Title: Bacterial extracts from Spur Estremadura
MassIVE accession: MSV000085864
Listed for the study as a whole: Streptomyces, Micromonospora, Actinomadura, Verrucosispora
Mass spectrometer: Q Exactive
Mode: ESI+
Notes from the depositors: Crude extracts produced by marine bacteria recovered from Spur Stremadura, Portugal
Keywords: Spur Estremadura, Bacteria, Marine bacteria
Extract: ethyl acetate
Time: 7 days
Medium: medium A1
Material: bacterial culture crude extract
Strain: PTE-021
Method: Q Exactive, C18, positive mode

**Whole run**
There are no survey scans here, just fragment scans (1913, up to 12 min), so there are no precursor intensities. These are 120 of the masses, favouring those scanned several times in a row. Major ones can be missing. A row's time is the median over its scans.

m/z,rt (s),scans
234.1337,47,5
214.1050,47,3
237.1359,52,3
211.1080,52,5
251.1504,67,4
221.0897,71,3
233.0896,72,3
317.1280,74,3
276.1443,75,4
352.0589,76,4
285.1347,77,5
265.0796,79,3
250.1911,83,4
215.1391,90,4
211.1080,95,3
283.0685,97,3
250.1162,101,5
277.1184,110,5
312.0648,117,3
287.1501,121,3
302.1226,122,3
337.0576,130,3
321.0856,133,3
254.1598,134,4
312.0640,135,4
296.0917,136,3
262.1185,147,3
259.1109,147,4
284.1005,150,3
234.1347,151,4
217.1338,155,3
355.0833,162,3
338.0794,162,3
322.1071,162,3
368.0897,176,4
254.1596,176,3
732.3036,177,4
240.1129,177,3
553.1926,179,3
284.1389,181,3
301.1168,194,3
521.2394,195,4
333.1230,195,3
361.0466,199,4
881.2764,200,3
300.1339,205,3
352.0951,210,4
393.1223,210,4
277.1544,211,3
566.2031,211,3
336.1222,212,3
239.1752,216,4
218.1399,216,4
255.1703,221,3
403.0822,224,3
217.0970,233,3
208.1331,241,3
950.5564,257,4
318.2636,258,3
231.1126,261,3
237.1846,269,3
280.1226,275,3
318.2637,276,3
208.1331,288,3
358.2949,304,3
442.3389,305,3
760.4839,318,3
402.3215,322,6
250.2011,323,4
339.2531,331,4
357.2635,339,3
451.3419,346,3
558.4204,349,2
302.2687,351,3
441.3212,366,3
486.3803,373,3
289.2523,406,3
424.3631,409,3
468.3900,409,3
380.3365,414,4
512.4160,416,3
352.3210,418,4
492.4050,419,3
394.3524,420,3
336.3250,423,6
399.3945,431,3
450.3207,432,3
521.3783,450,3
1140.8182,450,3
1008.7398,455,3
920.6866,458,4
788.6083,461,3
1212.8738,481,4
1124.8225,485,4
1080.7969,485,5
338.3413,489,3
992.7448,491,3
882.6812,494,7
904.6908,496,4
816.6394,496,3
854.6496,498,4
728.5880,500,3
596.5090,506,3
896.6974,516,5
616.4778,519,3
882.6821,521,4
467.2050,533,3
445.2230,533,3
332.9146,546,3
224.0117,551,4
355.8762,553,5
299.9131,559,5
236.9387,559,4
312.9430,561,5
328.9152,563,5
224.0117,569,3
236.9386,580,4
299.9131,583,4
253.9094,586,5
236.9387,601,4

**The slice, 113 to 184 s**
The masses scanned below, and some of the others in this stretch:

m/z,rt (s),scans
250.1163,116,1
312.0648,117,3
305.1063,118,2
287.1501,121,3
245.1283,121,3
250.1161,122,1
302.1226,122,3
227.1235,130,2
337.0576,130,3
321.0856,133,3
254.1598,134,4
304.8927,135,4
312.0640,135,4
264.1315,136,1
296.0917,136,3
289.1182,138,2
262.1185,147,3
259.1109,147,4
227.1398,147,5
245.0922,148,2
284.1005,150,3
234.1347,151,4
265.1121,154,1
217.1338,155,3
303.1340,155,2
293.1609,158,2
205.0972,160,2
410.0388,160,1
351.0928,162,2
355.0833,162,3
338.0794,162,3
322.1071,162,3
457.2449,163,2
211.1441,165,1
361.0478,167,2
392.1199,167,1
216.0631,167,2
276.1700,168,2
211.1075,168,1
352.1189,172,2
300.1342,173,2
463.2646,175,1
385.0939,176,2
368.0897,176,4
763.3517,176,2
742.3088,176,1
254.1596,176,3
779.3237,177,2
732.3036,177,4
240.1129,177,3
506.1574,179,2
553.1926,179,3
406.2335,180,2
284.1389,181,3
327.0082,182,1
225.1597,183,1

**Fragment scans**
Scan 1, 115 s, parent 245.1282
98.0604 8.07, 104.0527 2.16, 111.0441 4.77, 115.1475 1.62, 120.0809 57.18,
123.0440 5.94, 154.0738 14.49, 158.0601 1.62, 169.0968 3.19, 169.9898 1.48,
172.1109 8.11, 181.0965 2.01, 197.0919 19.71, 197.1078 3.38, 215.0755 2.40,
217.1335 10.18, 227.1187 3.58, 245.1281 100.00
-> [M+H]+ of C14H16N2O2; a weak lead is cyclo(L-Phe-D-Pro), O=C1NC(Cc2ccccc2)C(=O)N2CCCC12 or something close to it. Estimated probability 0.52. Class: Carboxylic acids and derivatives.
Peaks: 98.0604 = C5H8NO+ | 111.0441 = C6H7O2+ | 120.0809 = C8H10N+ | 123.0440 = C7H7O2+ | 154.0738 = C7H10N2O2+• | 169.0968 = C8H13N2O2+ loss of C6H4 | 197.1078 = C13H13N2+ loss of CH4O2 | 217.1335 = C13H17N2O+ loss of CO | 227.1187 = C14H15N2O+ loss of H2O | 245.1281 = C14H17N2O2+ (precursor)

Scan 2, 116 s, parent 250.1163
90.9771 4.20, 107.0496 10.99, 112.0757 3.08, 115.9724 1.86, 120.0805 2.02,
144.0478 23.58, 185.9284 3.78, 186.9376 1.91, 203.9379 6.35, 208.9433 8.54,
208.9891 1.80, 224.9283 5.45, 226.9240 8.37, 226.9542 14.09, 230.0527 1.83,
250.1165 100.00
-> Composition C10H17N3NaO3+; not identified further. This ion alone may not settle the call.

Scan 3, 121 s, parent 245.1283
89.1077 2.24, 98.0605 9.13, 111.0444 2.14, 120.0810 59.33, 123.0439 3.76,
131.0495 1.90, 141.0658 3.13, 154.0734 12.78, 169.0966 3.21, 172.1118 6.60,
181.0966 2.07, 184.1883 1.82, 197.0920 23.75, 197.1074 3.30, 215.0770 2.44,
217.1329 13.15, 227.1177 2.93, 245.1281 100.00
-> [M+H]+ of C14H16N2O2; a weak lead is cyclo(L-Phe-D-Pro), O=C1NC(Cc2ccccc2)C(=O)N2CCCC12 or something close to it. Estimated probability 0.52.
Peaks: 98.0605 = C5H8NO+ | 120.0810 = C8H10N+ | 123.0439 = C7H7O2+ | 141.0658 = C6H9N2O2+ | 154.0734 = C7H10N2O2+• | 169.0966 = C8H13N2O2+ loss of C6H4 | 172.1118 = C12H14N+ loss of C2H3NO2 | 197.1074 = C13H13N2+ loss of CH4O2 | 217.1329 = C13H17N2O+ loss of CO | 227.1177 = C14H15N2O+ loss of H2O | 245.1281 = C14H17N2O2+ (precursor)

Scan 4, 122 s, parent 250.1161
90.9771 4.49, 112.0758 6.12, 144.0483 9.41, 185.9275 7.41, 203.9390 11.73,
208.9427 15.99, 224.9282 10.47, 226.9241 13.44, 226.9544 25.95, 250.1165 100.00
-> Composition C10H17N3NaO3+; not identified further. This ion alone may not settle the call.

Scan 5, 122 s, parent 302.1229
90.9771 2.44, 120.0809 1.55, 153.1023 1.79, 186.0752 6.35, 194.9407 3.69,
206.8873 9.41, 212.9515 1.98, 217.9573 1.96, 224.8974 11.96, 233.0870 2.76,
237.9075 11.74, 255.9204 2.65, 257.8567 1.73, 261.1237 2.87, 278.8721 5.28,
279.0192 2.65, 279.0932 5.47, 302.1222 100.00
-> Tentative composition C12H17N5NaO3+. This ion alone may not settle the call.

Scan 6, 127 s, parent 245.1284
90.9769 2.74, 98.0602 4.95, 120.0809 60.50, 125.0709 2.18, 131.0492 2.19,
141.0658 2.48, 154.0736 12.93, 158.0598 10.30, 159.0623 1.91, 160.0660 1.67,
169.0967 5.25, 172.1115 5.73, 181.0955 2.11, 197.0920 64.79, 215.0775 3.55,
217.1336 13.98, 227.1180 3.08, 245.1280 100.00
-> Composition C14H17N2O2+; not identified further. Estimated probability 1.00. Class: Carboxylic acids and derivatives.
Peaks: 98.0602 = C5H8NO+ | 120.0809 = C8H10N+ | 154.0736 = C7H10N2O2+• | 158.0598 = C10H8NO+ loss of C4H9NO | 169.0967 = C8H13N2O2+ loss of C6H4 | 172.1115 = C12H14N+ loss of C2H3NO2 | 217.1336 = C13H17N2O+ loss of CO | 227.1180 = C14H15N2O+ loss of H2O | 245.1280 = C14H17N2O2+ (precursor)

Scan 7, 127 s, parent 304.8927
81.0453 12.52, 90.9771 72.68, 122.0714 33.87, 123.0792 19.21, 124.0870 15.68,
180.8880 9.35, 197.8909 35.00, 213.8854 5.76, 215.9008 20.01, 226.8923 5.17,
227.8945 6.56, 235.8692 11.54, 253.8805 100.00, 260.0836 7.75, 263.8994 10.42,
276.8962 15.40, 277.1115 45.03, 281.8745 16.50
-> Reads as inorganic or metal-containing ion. Estimated probability 0.80.

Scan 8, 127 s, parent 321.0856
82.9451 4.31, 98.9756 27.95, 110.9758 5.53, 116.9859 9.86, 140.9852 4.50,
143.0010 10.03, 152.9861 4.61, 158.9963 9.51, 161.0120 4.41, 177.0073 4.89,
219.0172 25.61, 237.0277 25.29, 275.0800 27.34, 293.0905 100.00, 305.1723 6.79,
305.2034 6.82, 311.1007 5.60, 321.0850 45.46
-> Reads as metal adduct ion. Estimated probability 0.86.

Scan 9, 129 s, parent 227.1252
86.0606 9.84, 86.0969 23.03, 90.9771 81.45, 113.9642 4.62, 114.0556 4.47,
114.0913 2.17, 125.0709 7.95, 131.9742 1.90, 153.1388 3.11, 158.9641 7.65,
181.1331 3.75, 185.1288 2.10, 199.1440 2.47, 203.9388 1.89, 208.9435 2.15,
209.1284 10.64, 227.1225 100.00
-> No formula scored well. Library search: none.

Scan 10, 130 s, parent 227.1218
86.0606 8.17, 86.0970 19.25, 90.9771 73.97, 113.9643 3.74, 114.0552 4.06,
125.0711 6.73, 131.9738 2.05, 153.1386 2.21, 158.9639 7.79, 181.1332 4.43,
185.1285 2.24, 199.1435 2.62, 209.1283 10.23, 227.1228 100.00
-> By mass alone: 125.0711 C6H9N2O+, 86.0970 C5H12N+, 86.0606 C4H8NO+. Commonly read as 86.0970 (leucine or isoleucine immonium), though other structures fit. No formula scored well. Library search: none.

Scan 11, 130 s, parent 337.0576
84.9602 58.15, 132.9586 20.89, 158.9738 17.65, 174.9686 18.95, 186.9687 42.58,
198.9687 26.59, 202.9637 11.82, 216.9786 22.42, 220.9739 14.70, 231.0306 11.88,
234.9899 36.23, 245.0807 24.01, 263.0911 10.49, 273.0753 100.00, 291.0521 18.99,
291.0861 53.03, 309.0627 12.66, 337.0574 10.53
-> Mass differences fit CO to 309.0627, CH2O2 to 291.0521. No formula scored well. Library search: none.

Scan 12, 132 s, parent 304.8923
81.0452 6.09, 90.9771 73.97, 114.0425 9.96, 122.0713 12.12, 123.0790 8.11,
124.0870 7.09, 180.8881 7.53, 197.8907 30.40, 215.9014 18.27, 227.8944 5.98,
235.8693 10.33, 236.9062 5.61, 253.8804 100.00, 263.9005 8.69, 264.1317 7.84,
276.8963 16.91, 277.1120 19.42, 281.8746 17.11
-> Reads as inorganic or metal-containing ion. Estimated probability 0.80.

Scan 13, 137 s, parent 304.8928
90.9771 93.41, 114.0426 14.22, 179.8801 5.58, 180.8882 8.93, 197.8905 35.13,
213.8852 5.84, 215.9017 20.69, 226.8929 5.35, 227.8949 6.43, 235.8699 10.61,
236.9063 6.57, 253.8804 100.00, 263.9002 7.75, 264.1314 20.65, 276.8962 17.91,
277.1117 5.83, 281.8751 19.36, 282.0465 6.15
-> Reads as inorganic or metal-containing ion. Estimated probability 0.80.

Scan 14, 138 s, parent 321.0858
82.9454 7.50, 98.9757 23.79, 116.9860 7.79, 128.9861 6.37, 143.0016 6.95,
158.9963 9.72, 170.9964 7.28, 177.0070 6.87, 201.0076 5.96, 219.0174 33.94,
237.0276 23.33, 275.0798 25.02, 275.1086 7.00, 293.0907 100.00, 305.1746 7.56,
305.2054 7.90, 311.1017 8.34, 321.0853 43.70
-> Reads as metal adduct ion. Estimated probability 0.86.

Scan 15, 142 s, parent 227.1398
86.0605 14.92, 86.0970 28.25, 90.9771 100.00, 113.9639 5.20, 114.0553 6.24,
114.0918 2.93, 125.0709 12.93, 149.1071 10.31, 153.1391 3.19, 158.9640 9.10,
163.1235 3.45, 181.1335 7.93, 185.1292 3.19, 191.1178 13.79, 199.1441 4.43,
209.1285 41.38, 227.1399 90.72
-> Ion C11H19N2O3+, likely [M+H]+ of C11H18N2O3; structure open. Estimated probability 0.93. Class: Carboxylic acids and derivatives.
Peaks: 86.0605 = C4H8NO+ | 86.0970 = C5H12N+ | 114.0553 = C5H8NO2+ | 125.0709 = C6H9N2O+ | 149.1071 = C9H13N2+ loss of C2H6O3 | 181.1335 = C10H17N2O+ loss of CH2O2 | 191.1178 = C11H15N2O+ loss of 2 H2O | 199.1441 = C10H19N2O2+ loss of CO | 209.1285 = C11H17N2O2+ loss of H2O | 227.1399 = C11H19N2O3+ (precursor)
Chance of each structure for C11H18N2O3 [M+H]+: cyclo(L-Leu-L-4-Hyp), CC(C)CC1NC(=O)C2CC(O)CN2C1=O, p=0.09 | CCC(C)C1NC(=O)C2CC(O)CN2C1=O, p=0.08 | CC(C)CC1NC(=O)C2C(O)CCN2C1=O, p=0.07 | CC(C)CC1N=C(O)C2CCC(O)N2C1=O, p=0.03 | something else, p=0.73

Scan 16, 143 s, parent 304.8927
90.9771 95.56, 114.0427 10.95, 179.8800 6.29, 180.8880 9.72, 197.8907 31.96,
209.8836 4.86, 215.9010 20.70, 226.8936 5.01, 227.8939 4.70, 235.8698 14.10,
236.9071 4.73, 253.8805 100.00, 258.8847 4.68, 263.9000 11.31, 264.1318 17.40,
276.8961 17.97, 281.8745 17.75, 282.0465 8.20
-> Reads as inorganic or metal-containing ion. Estimated probability 0.80.

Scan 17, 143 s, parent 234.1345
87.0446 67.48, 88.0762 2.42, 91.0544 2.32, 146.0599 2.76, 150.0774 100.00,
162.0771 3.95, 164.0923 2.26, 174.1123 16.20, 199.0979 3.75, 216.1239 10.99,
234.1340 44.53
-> Ion C11H16N5O+, likely [M+H]+ of C11H15N5O; structure open. This scan alone may not settle the call. Estimated probability 0.89.
Peaks: 150.0774 = C6H8N5+ loss of C5H8O | 216.1239 = C11H14N5+ loss of H2O | 234.1340 = C11H16N5O+ (precursor)
Chance of each structure for C11H15N5O [M+H]+: 2-methyl-4-[(9-methylpurin-6-yl)amino]but-2-en-1-ol, CC(=CCNc1ncnc2c1ncn2C)CO, p=0.29 | 2-methyl-4-[(7-methylpurin-6-yl)amino]but-2-en-1-ol, CC(=CCNc1ncnc2ncn(C)c12)CO, p=0.04 | CC(=CCNc1ncn(C)c2ncnc1-2)CO (in silico), p=0.04 | something else, p=0.63

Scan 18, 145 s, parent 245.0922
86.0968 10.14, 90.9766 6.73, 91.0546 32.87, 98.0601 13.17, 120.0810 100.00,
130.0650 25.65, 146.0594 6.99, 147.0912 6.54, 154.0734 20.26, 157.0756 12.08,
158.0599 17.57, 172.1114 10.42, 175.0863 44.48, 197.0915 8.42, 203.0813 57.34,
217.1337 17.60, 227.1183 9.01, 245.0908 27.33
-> Tentative composition C13H13N2O3+. Estimated probability 0.86.
Peaks: 91.0546 = C7H7+ | 98.0601 = C5H8NO+ | 120.0810 = C8H10N+ | 130.0650 = C9H8N+ | 146.0594 = C9H8NO+ loss of C4H5NO2 | 147.0912 = C9H11N2+ loss of C4H2O3 | 154.0734 = C7H10N2O2+• | 157.0756 = C10H9N2+ loss of C3H4O3 | 158.0599 = C10H8NO+ loss of C3H5NO2 | 175.0863 = C10H11N2O+ loss of C3H2O2 | 203.0813 = C11H11N2O2+ loss of C2H2O | 245.0908 = C13H13N2O3+ (precursor)
Chance of each structure: O=C(O)CC1NC(=O)C(Cc2ccccc2)NC1=O as [M+H-H2O]+, p=0.25 | 1-acetyl-3-benzylidenepiperazine-2,5-dione, CC(=O)N1CC(=O)NC(=Cc2ccccc2)C1=O as [M+H]+, p=0.04 | something else, p=0.71

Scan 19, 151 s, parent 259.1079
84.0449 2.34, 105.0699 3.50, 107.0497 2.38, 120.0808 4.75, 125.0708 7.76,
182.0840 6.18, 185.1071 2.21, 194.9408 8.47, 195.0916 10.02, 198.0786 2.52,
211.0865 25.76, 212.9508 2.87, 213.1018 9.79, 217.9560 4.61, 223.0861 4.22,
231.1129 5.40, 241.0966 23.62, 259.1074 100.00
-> Likely calcium adduct ion: CaC11H20N2ONa+. Estimated probability 0.54.

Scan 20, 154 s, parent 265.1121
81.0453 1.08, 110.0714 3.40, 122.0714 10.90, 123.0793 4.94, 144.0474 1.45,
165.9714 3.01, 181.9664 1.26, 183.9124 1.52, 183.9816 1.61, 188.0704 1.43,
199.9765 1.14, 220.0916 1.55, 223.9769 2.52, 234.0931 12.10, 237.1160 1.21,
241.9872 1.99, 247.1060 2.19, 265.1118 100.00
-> Tentative composition C12H17N4OS+. Estimated probability 0.89.
Peaks: 81.0453 = C4H5N2+ | 110.0714 = C5H8N3+ | 122.0714 = C6H8N3+ | 123.0793 = C6H9N3+• | 144.0474 = C6H10NOS+ | 234.0931 = C11H14N4S+• | 237.1160 = C11H17N4S+ loss of CO | 265.1118 = C12H17N4OS+ (precursor)

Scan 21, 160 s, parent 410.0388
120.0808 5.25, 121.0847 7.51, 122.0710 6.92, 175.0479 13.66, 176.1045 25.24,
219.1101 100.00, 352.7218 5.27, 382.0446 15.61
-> Mass differences fit CO to 382.0446. By mass alone: 122.0710 C6H8N3+, 120.0808 C8H10N+. No formula scored well. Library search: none.

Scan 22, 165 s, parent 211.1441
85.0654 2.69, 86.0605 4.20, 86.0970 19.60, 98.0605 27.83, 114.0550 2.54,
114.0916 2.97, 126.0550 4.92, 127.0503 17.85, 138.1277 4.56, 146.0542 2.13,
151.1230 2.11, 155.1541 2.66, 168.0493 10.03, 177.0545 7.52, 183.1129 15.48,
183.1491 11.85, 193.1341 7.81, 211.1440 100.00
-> Ion C11H19N2O2+, likely [M+H]+ of C11H18N2O2; structure open. Estimated probability 0.85.
Peaks: 85.0654 = C5H9O+ | 86.0605 = C4H8NO+ | 86.0970 = C5H12N+ | 98.0605 = C5H8NO+ | 114.0550 = C5H8NO2+ loss of C6H11N | 114.0916 = C6H12NO+ loss of C5H7NO | 126.0550 = C6H8NO2+ loss of C5H11N | 127.0503 = C5H7N2O2+ loss of C6H12 | 138.1277 = C9H16N+ loss of C2H3NO2 | 151.1230 = C9H15N2+ loss of C2H4O2 | 155.1541 = C9H19N2+ loss of C2O2 | 183.1129 = C9H15N2O2+ loss of C2H4 | 183.1491 = C10H19N2O+ loss of CO | 193.1341 = C11H17N2O+ loss of H2O | 211.1440 = C11H19N2O2+ (precursor)
Chance of each structure for C11H18N2O2 [M+H]+: Cyclo(proline-leucine), CC(C)CC1NC(=O)C2CCCN2C1=O, p=0.46 | something else, p=0.54

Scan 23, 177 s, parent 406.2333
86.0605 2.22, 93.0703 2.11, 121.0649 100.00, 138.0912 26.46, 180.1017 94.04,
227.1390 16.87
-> Formula candidates: C21H32N3O5+ 0.72. The first would be C21H31N3O5 as [M+H]+. Under C21H32N3O5+: assigned ions: 227.1390 C11H19N2O3+, 180.1017 C10H14NO2+, 138.0912 C8H12NO+, 121.0649 C8H9O+. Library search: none.

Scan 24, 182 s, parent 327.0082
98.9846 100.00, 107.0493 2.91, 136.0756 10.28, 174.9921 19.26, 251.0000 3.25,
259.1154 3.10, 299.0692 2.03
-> Tentative composition C9H19Cl3O4P+.

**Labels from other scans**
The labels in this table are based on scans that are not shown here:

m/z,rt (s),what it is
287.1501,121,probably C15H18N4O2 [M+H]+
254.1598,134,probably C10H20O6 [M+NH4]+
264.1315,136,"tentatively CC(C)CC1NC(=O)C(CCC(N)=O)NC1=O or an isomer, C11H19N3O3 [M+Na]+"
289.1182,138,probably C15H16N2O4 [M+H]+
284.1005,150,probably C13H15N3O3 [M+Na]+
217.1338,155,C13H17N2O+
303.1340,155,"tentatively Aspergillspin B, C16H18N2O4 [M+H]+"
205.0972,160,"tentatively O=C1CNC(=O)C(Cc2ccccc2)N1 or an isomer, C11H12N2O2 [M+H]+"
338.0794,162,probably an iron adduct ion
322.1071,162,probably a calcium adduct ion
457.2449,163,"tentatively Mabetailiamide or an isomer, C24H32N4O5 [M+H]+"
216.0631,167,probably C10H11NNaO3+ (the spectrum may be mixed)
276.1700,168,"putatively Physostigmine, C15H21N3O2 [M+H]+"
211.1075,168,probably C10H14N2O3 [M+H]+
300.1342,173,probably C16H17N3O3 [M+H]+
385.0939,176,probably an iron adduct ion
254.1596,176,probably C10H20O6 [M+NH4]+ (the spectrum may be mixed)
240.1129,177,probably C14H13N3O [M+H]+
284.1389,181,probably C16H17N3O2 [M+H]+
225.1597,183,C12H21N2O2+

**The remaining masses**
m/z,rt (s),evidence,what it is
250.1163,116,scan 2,probably C10H17N3NaO3+
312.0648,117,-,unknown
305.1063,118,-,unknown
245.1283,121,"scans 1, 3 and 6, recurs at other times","tentatively cyclo(L-Phe-D-Pro) or an isomer, C14H16N2O2 [M+H]+ (perhaps background, or a peak's tail)"
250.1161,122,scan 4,probably C10H17N3NaO3+
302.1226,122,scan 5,tentatively C12H17N5NaO3+
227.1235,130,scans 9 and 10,unknown
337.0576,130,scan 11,unknown
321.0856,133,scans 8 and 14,probably a metal adduct ion
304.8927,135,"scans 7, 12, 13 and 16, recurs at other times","probably an inorganic or metal-containing ion (perhaps background, or a peak's tail)"
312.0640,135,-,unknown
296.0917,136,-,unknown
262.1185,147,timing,probably [M+H]+ of the molecule that gives 284.1005 (C13H15N3O3)
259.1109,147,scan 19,probably a calcium adduct ion
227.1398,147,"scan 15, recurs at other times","probably C11H18N2O3 [M+H]+ (perhaps background, or a peak's tail)"
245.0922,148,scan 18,tentatively C13H13N2O3+
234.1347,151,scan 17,probably C11H15N5O [M+H]+
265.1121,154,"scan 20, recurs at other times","tentatively C12H17N4OS+ (perhaps background, or a peak's tail)"
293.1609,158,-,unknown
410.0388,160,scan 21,unknown
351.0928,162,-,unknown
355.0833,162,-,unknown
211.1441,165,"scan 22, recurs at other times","probably C11H18N2O2 [M+H]+ (perhaps background, or a peak's tail)"
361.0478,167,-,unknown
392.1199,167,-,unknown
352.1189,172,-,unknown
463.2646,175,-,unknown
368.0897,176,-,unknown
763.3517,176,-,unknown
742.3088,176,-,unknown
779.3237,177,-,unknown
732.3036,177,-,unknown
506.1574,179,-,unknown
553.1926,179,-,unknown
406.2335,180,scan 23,unknown
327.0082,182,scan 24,tentatively C9H19Cl3O4P+

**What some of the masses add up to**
- At 150 s, 2 masses probably come from one molecule, C13H15N3O3: 284.1005 [M+Na]+ and 262.1185 [M+H]+.